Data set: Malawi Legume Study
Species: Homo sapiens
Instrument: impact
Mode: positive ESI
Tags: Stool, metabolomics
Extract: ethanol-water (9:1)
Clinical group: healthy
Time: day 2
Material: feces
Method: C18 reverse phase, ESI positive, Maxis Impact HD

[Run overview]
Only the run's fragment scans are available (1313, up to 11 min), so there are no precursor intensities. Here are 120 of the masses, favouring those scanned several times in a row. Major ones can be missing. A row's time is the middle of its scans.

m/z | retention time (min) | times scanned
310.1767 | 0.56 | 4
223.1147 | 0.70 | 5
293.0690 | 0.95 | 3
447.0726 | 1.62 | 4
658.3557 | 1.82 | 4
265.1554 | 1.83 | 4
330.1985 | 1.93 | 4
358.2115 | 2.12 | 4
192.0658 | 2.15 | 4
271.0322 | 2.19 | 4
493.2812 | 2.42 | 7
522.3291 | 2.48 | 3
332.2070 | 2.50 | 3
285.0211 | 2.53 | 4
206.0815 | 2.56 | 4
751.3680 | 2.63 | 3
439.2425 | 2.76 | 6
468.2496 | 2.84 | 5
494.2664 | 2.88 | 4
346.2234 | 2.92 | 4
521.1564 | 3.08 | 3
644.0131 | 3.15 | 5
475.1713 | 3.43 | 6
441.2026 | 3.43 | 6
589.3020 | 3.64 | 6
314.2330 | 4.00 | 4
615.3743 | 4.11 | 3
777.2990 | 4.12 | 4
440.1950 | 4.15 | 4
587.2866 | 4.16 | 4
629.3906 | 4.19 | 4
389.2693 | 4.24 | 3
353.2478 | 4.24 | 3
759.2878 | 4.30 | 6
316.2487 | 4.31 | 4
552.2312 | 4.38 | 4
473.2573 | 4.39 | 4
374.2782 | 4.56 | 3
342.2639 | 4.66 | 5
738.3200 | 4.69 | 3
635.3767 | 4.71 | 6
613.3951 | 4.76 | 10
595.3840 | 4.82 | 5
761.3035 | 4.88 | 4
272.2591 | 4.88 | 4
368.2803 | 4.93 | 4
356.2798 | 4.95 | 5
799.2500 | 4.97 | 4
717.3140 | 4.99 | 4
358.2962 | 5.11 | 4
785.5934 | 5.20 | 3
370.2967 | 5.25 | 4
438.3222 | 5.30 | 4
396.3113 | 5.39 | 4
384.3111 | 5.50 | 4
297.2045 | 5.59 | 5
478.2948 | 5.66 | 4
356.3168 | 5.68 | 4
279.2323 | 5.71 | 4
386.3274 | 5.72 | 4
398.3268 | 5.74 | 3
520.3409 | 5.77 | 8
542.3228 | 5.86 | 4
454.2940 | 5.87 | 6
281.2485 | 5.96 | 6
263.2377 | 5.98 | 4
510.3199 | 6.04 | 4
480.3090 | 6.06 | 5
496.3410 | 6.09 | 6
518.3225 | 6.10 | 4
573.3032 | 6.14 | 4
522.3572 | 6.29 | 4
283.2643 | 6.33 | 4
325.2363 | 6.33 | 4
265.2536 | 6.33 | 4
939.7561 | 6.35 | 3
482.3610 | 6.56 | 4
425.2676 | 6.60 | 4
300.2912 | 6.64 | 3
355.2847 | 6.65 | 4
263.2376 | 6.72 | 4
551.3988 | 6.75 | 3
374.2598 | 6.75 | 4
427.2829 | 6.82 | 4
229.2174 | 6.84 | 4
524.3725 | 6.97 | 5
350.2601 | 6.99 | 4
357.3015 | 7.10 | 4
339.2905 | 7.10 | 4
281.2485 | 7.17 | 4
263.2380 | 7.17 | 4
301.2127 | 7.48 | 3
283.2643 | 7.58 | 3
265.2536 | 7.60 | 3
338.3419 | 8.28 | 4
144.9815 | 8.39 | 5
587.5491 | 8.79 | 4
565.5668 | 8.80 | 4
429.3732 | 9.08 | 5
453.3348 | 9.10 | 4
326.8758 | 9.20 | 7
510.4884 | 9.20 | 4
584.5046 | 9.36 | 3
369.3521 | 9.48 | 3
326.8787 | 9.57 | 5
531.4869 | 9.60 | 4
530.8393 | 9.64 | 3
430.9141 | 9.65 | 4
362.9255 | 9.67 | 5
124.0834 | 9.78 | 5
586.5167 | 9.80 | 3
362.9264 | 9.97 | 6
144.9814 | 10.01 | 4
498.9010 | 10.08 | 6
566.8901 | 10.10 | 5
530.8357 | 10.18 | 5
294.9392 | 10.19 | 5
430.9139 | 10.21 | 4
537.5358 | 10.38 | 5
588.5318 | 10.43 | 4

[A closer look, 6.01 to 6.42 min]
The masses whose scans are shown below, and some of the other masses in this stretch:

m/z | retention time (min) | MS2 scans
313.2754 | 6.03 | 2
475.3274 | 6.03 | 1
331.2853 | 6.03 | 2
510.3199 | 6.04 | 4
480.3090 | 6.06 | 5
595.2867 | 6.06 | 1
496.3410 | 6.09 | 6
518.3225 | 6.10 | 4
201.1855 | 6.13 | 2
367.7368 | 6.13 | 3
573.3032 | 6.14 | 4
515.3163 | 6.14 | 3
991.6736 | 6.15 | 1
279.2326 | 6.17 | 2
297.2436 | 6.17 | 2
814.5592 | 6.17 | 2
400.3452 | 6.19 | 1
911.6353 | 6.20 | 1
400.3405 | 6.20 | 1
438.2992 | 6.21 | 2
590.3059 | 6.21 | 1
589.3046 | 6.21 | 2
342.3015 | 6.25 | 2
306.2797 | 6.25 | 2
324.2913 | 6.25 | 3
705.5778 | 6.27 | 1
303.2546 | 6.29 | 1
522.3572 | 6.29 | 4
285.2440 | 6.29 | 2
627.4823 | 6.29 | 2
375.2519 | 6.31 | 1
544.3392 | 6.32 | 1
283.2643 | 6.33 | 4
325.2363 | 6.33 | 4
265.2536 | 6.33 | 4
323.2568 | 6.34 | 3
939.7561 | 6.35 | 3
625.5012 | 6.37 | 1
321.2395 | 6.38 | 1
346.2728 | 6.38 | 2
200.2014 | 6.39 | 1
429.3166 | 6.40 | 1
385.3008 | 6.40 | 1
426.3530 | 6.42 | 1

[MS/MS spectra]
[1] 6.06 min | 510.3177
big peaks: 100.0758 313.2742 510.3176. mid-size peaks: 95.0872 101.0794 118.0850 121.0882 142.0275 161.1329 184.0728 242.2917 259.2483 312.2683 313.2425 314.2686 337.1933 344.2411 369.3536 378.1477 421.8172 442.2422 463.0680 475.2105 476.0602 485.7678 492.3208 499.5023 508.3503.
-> Tentative composition C24H49NO8P+. A better scan would help confirm this.
Ranked candidates for C24H48NO8P [M+H]+:
- 28% CCCCCCCCCCCCCCCC(=O)OCC(O)COP(=O)(O)OCCNC(=O)CC
- 72% none of these
Fragment ions:
- 510.3176 = C24H49NO8P+ (precursor)
- 344.2411 = C18H34NO5+
- 314.2686 = C18H36NO3+
- 313.2742 = C19H37O3+
- 312.2683 = C22H34N+
- 184.0728 = C5H15NO4P+
- 161.1329 = C12H17+
- 142.0275 = C2H9NO4P+
- 100.0758 = C5H10NO+

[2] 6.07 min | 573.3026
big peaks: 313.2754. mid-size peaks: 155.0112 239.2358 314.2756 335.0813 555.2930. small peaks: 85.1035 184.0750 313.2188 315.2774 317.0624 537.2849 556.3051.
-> A weak lead: LPI 16:0, C25H49O12P, [M+H]+. A better scan would help confirm this.
Fragment ions:
- 555.2930 = C25H48O11P+
- 313.2754 = C19H37O3+
- 239.2358 = C16H31O+
- 155.0112 = C3H8O5P+

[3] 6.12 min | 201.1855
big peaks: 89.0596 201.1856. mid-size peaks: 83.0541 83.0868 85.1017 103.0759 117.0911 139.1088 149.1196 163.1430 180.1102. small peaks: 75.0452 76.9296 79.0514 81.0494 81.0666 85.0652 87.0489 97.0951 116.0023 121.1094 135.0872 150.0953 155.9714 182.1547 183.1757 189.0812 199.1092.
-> Composition C12H25O2+; not identified further.

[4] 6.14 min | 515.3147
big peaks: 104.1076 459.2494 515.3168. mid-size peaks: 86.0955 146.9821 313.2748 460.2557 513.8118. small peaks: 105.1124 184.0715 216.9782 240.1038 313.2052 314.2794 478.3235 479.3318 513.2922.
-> Mass differences fit C4H8 to 459.2494. Low-mass fragments fit 104.1076 C5H14NO+, 86.0955 C5H12N+.

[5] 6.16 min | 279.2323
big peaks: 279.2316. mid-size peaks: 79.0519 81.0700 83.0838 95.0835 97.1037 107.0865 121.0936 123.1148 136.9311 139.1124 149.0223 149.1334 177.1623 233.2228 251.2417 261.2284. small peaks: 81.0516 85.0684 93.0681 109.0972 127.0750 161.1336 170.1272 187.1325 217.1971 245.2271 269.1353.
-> Composition C18H31O2+; not identified further.

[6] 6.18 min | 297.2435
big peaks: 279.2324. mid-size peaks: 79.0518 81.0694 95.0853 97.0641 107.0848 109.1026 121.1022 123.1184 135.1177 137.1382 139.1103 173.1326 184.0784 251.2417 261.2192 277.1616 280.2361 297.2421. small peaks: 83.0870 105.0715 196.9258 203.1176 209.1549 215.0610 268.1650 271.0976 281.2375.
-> Composition C18H33O3+; not identified further. A better scan would help confirm this.
Fragment ions:
- 297.2421 = C18H33O3+ (precursor)
- 279.2324 = C18H31O2+
- 135.1177 = C10H15+
- 121.1022 = C9H13+
- 107.0848 = C8H11+
- 97.0641 = C6H9O+
- 95.0853 = C7H11+
- 81.0694 = C6H9+

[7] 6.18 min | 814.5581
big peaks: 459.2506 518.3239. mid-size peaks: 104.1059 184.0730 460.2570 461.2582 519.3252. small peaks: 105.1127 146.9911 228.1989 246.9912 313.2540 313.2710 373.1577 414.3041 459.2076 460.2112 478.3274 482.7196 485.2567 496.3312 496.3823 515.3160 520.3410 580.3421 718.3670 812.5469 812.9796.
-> Tentative composition C44H81NO10P+. A better scan would help confirm this.
Ranked candidates:
- 12% p-isopgf2-pc, CCCCCCCCCCCCCCCC(=O)OCC(COP(=O)([O-])OCC[N+](C)(C)C)OC(=O)CCCC=CCC1C(O)CC(O)C1C=CC(O)CCCCC as [M+H-H2O]+
- 6% CCCCCCCCCCCCCCC=COCC(COP(=O)([O-])OCC[N+](C)(C)C)OC(=O)CCCC=CCC1C(=O)CC(O)C1C=CC(O)CCCCC as [M+H]+
- 4% CCCCCCCCCCCCCCC=COCC(COP(=O)([O-])OCC[N+](C)(C)C)OC(=O)CCCC=CCC1C(O)CC(=O)C1C=CC(O)CCCCC as [M+H]+
- 4% CCCCCCCCCCCCCCC=COC(COC(=O)CCCC=CCC1C(=O)CC(O)C1C=CC(O)CCCCC)COP(=O)([O-])OCC[N+](C)(C)C as [M+H]+
- 3% CCC=CCC(O)C=CC1C2CC(OO2)C1CC=CCCCC(=O)OC(COCCCCCCCCCCCCCCCC)COP(=O)([O-])OCC[N+](C)(C)C as [M+H]+
- 71% none of these
Fragment ions:
- 518.3239 = C26H49NO7P+
- 459.2506 = C23H40O7P+
- 184.0730 = C5H15NO4P+
- 104.1059 = C5H14NO+

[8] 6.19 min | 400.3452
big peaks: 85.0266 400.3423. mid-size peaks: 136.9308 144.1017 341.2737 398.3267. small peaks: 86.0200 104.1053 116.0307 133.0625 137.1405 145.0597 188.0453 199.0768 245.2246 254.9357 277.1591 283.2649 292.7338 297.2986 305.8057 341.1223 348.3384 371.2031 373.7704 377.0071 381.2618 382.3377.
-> Tentative composition C23H46NO4+.

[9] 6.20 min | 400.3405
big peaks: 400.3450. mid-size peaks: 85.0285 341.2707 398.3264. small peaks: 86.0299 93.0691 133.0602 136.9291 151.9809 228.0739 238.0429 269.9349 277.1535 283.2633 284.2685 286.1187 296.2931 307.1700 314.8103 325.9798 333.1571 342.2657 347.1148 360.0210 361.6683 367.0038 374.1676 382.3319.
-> Composition C23H46NO4+; not identified further. A better scan would help confirm this.
Fragment ions:
- 400.3450 = C23H46NO4+ (precursor)
- 382.3319 = C23H44NO3+
- 342.2657 = C19H36NO4+
- 341.2707 = C20H37O4+
- 296.2931 = C19H38NO+
- 283.2633 = C18H35O2+
- 93.0691 = C7H9+
- 85.0285 = C4H5O2+

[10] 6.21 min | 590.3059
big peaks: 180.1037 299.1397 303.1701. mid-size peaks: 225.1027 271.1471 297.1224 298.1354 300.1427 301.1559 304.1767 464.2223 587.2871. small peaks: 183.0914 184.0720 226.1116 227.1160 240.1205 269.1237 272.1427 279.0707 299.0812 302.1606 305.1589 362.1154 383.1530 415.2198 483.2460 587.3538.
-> Tentative composition C33H41N4O6+. What was isolated is the M+1 isotope of that ion.

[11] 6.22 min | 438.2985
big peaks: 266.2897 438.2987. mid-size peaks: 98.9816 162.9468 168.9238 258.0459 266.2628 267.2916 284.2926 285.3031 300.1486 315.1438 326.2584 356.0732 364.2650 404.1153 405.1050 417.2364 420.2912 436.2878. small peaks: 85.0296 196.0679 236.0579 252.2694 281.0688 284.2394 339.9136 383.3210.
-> Tentative composition C21H45NO6P+. A better scan would help confirm this.

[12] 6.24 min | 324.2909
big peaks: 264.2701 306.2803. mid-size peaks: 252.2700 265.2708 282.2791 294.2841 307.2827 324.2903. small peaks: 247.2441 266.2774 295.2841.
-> Probably Cer 20:1;O2, C20H39NO3, as [M+H-H2O]+.
Fragment ions:
- 324.2903 = C20H38NO2+ (precursor)
- 306.2803 = C20H36NO+
- 282.2791 = C18H36NO+
- 264.2701 = C18H34N+
- 252.2700 = C17H34N+

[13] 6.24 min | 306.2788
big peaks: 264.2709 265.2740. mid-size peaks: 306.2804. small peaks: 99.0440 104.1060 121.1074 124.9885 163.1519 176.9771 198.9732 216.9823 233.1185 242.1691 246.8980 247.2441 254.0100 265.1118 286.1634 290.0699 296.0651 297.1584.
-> Comes out with scan 12, and the two masses fit one molecule, C20H39NO3, as [M+H-H2O]+ there and [M+H-2H2O]+ here. So this ion is probably C20H36NO+.

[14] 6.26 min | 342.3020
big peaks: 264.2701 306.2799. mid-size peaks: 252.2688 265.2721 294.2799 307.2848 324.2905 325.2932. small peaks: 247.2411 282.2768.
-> Elutes with scan 12, and together they fit one molecule, C20H39NO3, as [M+H-H2O]+ there and [M+H]+ here. C20H39NO3, [M+H]+: Cer 18:1;O2/2:0 or an isomer (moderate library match). (ceramide).
Fragment ions:
- 324.2905 = C20H38NO2+
- 306.2799 = C20H36NO+
- 294.2799 = C19H36NO+
- 264.2701 = C18H34N+
- 252.2688 = C17H34N+
- 247.2411 = C18H31+

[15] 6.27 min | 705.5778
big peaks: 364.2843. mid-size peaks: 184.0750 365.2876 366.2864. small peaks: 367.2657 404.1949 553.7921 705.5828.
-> Comes out with scan 12, and together they fit one molecule, C20H39NO3, as [M+H-H2O]+ there and [2M+Na]+ here. That would make the ion C40H78N2NaO6+.
Fragment ions:
- 705.5828 = C40H78N2NaO6+ (precursor)
- 184.0750 = C12H10NO+

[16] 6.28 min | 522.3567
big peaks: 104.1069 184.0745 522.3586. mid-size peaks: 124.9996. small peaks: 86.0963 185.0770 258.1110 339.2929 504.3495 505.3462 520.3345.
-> Lipid: LPC 18:1 (C26H52NO7P, [M+H]+).
Fragment ions:
- 522.3586 = C26H53NO7P+ (precursor)
- 184.0745 = C5H15NO4P+
- 124.9996 = C2H6O4P+
- 104.1069 = C5H14NO+
- 86.0963 = C5H12N+

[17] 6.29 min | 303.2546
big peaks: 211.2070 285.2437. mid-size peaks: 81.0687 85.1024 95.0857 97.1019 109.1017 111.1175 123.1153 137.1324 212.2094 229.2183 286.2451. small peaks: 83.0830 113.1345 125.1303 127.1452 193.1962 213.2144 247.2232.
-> C17H34O4, seen as [M+H]+: MG 14:0. (monoacylglycerol).
Fragment ions:
- 285.2437 = C17H33O3+
- 211.2070 = C14H27O+
- 193.1962 = C14H25+
- 137.1324 = C10H17+
- 111.1175 = C8H15+
- 109.1017 = C8H13+
- 97.1019 = C7H13+
- 95.0857 = C7H11+

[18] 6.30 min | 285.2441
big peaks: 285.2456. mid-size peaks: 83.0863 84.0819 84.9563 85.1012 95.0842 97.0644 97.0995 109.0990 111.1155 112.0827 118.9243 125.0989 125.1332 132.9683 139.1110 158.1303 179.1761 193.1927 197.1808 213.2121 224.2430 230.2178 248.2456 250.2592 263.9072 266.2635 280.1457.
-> Low-mass fragments fit 125.1332 C9H17+, 85.1012 C6H13+, 83.0863 C6H11+.

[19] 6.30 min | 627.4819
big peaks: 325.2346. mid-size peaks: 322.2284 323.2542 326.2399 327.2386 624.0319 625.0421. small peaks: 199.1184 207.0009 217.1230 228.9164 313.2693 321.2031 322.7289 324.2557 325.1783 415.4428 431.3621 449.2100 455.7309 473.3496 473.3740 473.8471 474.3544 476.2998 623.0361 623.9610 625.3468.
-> Appears at about the same time as scan 17, and together they fit one molecule, C17H34O4, as [M+H]+ there and [2M+Na]+ here. So this ion is probably C34H68NaO8+.
Fragment ions:
- 325.2346 = C17H34NaO4+
- 323.2542 = C18H36NaO3+

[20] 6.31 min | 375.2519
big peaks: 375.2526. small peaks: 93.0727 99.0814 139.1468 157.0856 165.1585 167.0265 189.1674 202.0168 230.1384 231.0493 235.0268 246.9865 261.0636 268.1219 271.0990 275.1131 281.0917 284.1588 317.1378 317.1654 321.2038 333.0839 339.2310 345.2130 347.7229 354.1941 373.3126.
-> Composition C21H36NaO4+; not identified further. This ion alone may not settle the call.

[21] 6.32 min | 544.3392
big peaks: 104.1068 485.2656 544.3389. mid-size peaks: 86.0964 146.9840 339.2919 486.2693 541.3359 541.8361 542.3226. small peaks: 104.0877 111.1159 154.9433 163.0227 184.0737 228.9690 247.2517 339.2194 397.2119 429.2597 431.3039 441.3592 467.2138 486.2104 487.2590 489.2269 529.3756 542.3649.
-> Comes out with scan 16, and the two masses fit one molecule, C26H52NO7P, as [M+H]+ there and [M+Na]+ here. That would make the ion C26H52NNaO7P+.
Fragment ions:
- 544.3389 = C26H52NNaO7P+ (precursor)
- 485.2656 = C23H43NaO7P+
- 397.2119 = C19H35NaO5P+
- 146.9840 = C4H4O4P+
- 104.1068 = C5H14NO+
- 86.0964 = C5H12N+

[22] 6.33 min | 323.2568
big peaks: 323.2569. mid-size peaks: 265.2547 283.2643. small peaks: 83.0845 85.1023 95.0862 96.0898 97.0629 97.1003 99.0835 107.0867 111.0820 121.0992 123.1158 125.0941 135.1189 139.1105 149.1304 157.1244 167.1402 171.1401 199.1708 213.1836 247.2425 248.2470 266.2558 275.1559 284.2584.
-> Tentative composition C18H36NaO3+.
Fragment ions:
- 323.2569 = C18H36NaO3+ (precursor)
- 283.2643 = C18H35O2+
- 247.2425 = C18H31+
- 213.1836 = C13H25O2+
- 167.1402 = C9H20NaO+
- 125.0941 = C6H14NaO+
- 123.1158 = C9H15+
- 97.1003 = C7H13+
- 97.0629 = C4H10NaO+
- 95.0862 = C7H11+
- 85.1023 = C6H13+
- 83.0845 = C6H11+

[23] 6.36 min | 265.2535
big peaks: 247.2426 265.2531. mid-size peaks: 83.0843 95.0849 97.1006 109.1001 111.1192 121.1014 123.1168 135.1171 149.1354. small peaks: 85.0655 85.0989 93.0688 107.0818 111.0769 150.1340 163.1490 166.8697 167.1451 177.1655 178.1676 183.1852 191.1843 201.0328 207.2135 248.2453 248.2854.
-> C18H33O+; most likely C18H34O2 as [M+H-H2O]+. No structure assigned. Likely class: Fatty Acyls.
Fragment ions:
- 265.2531 = C18H33O+ (precursor)
- 247.2426 = C18H31+
- 163.1490 = C12H19+
- 135.1171 = C10H15+
- 123.1168 = C9H15+
- 121.1014 = C9H13+
- 97.1006 = C7H13+
- 95.0849 = C7H11+
- 93.0688 = C7H9+
- 85.0655 = C5H9O+

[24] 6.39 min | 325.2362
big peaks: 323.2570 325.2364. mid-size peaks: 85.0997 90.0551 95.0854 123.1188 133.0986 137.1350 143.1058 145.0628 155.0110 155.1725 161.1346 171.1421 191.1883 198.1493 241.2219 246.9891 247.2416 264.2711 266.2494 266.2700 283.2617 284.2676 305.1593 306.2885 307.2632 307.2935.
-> Comes out with scan 17, and together they fit one molecule, C17H34O4, as [M+H]+ there and [M+Na]+ here. That would make the ion C17H34NaO4+.

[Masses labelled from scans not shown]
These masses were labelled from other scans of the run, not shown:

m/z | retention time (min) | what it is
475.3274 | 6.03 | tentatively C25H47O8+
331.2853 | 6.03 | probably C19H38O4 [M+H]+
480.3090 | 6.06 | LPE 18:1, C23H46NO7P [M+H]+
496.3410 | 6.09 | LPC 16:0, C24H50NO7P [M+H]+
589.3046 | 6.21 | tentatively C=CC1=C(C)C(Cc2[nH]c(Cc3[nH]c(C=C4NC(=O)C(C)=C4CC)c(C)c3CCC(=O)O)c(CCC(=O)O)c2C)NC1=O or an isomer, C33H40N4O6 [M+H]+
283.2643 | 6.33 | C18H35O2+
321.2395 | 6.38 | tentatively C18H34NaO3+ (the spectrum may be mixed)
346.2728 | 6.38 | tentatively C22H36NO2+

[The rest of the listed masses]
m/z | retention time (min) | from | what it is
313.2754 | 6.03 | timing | probably [M+H-H2O]+ of the molecule that gives 331.2853 (C19H38O4)
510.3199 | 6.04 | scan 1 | tentatively C24H49NO8P+
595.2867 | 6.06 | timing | probably [M+Na]+ of the molecule that gives 573.3032 (tentatively LPI 16:0)
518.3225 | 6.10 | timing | probably [M+Na]+ of the molecule that gives 496.3410 (LPC 16:0)
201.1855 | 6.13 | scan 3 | probably C12H25O2+
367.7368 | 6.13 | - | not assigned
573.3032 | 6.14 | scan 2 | tentatively LPI 16:0, C25H49O12P [M+H]+
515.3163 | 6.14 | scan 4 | not assigned
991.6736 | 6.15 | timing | probably [2M+H]+ of the molecule that gives 496.3410 (LPC 16:0)
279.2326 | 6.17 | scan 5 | probably C18H31O2+
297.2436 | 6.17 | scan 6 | probably C18H33O3+
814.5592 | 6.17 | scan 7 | tentatively C44H81NO10P+
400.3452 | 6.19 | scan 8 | tentatively C23H46NO4+
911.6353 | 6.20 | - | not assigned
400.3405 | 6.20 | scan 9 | probably C23H46NO4+
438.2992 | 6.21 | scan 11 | tentatively C21H45NO6P+
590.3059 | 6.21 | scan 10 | perhaps an isotope peak of C33H41N4O6+
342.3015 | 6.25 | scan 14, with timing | probably [M+H]+ of the molecule that gives 324.2913 (likely Cer 20:1;O2)
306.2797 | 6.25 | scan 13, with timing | probably [M+H-2H2O]+ of the molecule that gives 324.2913 (likely Cer 20:1;O2)
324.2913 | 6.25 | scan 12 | likely Cer 20:1;O2, C20H39NO3 [M+H-H2O]+
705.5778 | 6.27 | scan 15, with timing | probably [2M+Na]+ of the molecule that gives 324.2913 (likely Cer 20:1;O2)
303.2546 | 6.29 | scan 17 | putatively MG 14:0, C17H34O4 [M+H]+
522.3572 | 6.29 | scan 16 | LPC 18:1, C26H52NO7P [M+H]+
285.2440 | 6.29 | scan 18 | not assigned
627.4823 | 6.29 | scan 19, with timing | probably [2M+Na]+ of the molecule that gives 303.2546 (putatively MG 14:0)
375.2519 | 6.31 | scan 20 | probably C21H36NaO4+
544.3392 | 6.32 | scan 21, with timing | probably [M+Na]+ of the molecule that gives 522.3572 (LPC 18:1)
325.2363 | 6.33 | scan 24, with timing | probably [M+Na]+ of the molecule that gives 303.2546 (putatively MG 14:0)
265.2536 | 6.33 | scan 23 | probably C18H34O2 [M+H-H2O]+
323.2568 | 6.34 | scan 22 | tentatively C18H36NaO3+
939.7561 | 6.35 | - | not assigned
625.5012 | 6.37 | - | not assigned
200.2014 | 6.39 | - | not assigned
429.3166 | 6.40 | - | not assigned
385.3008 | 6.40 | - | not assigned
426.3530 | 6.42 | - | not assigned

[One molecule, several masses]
- At 6.03 min, 2 masses probably come from one molecule, C19H38O4: 331.2853 [M+H]+ and 313.2754 [M+H-H2O]+.
- At 6.09 min, 3 masses probably come from one molecule, LPC 16:0 (C24H50NO7P): 496.3410 [M+H]+, 518.3225 [M+Na]+ and 991.6736 [2M+H]+.
- At 6.14 min, 2 masses probably come from one molecule, tentatively LPI 16:0 (C25H49O12P): 573.3032 [M+H]+ and 595.2867 [M+Na]+.
- At 6.25 min, 4 masses probably come from one molecule, likely Cer 20:1;O2 (C20H39NO3): 324.2913 [M+H-H2O]+, 342.3015 [M+H]+, 306.2797 [M+H-2H2O]+ and 705.5778 [2M+Na]+.
- At 6.29 min, 3 masses probably come from one molecule, putatively MG 14:0 (C17H34O4): 303.2546 [M+H]+, 325.2363 [M+Na]+ and 627.4823 [2M+Na]+.
- At 6.29 min, 2 masses probably come from one molecule, LPC 18:1 (C26H52NO7P): 522.3572 [M+H]+ and 544.3392 [M+Na]+.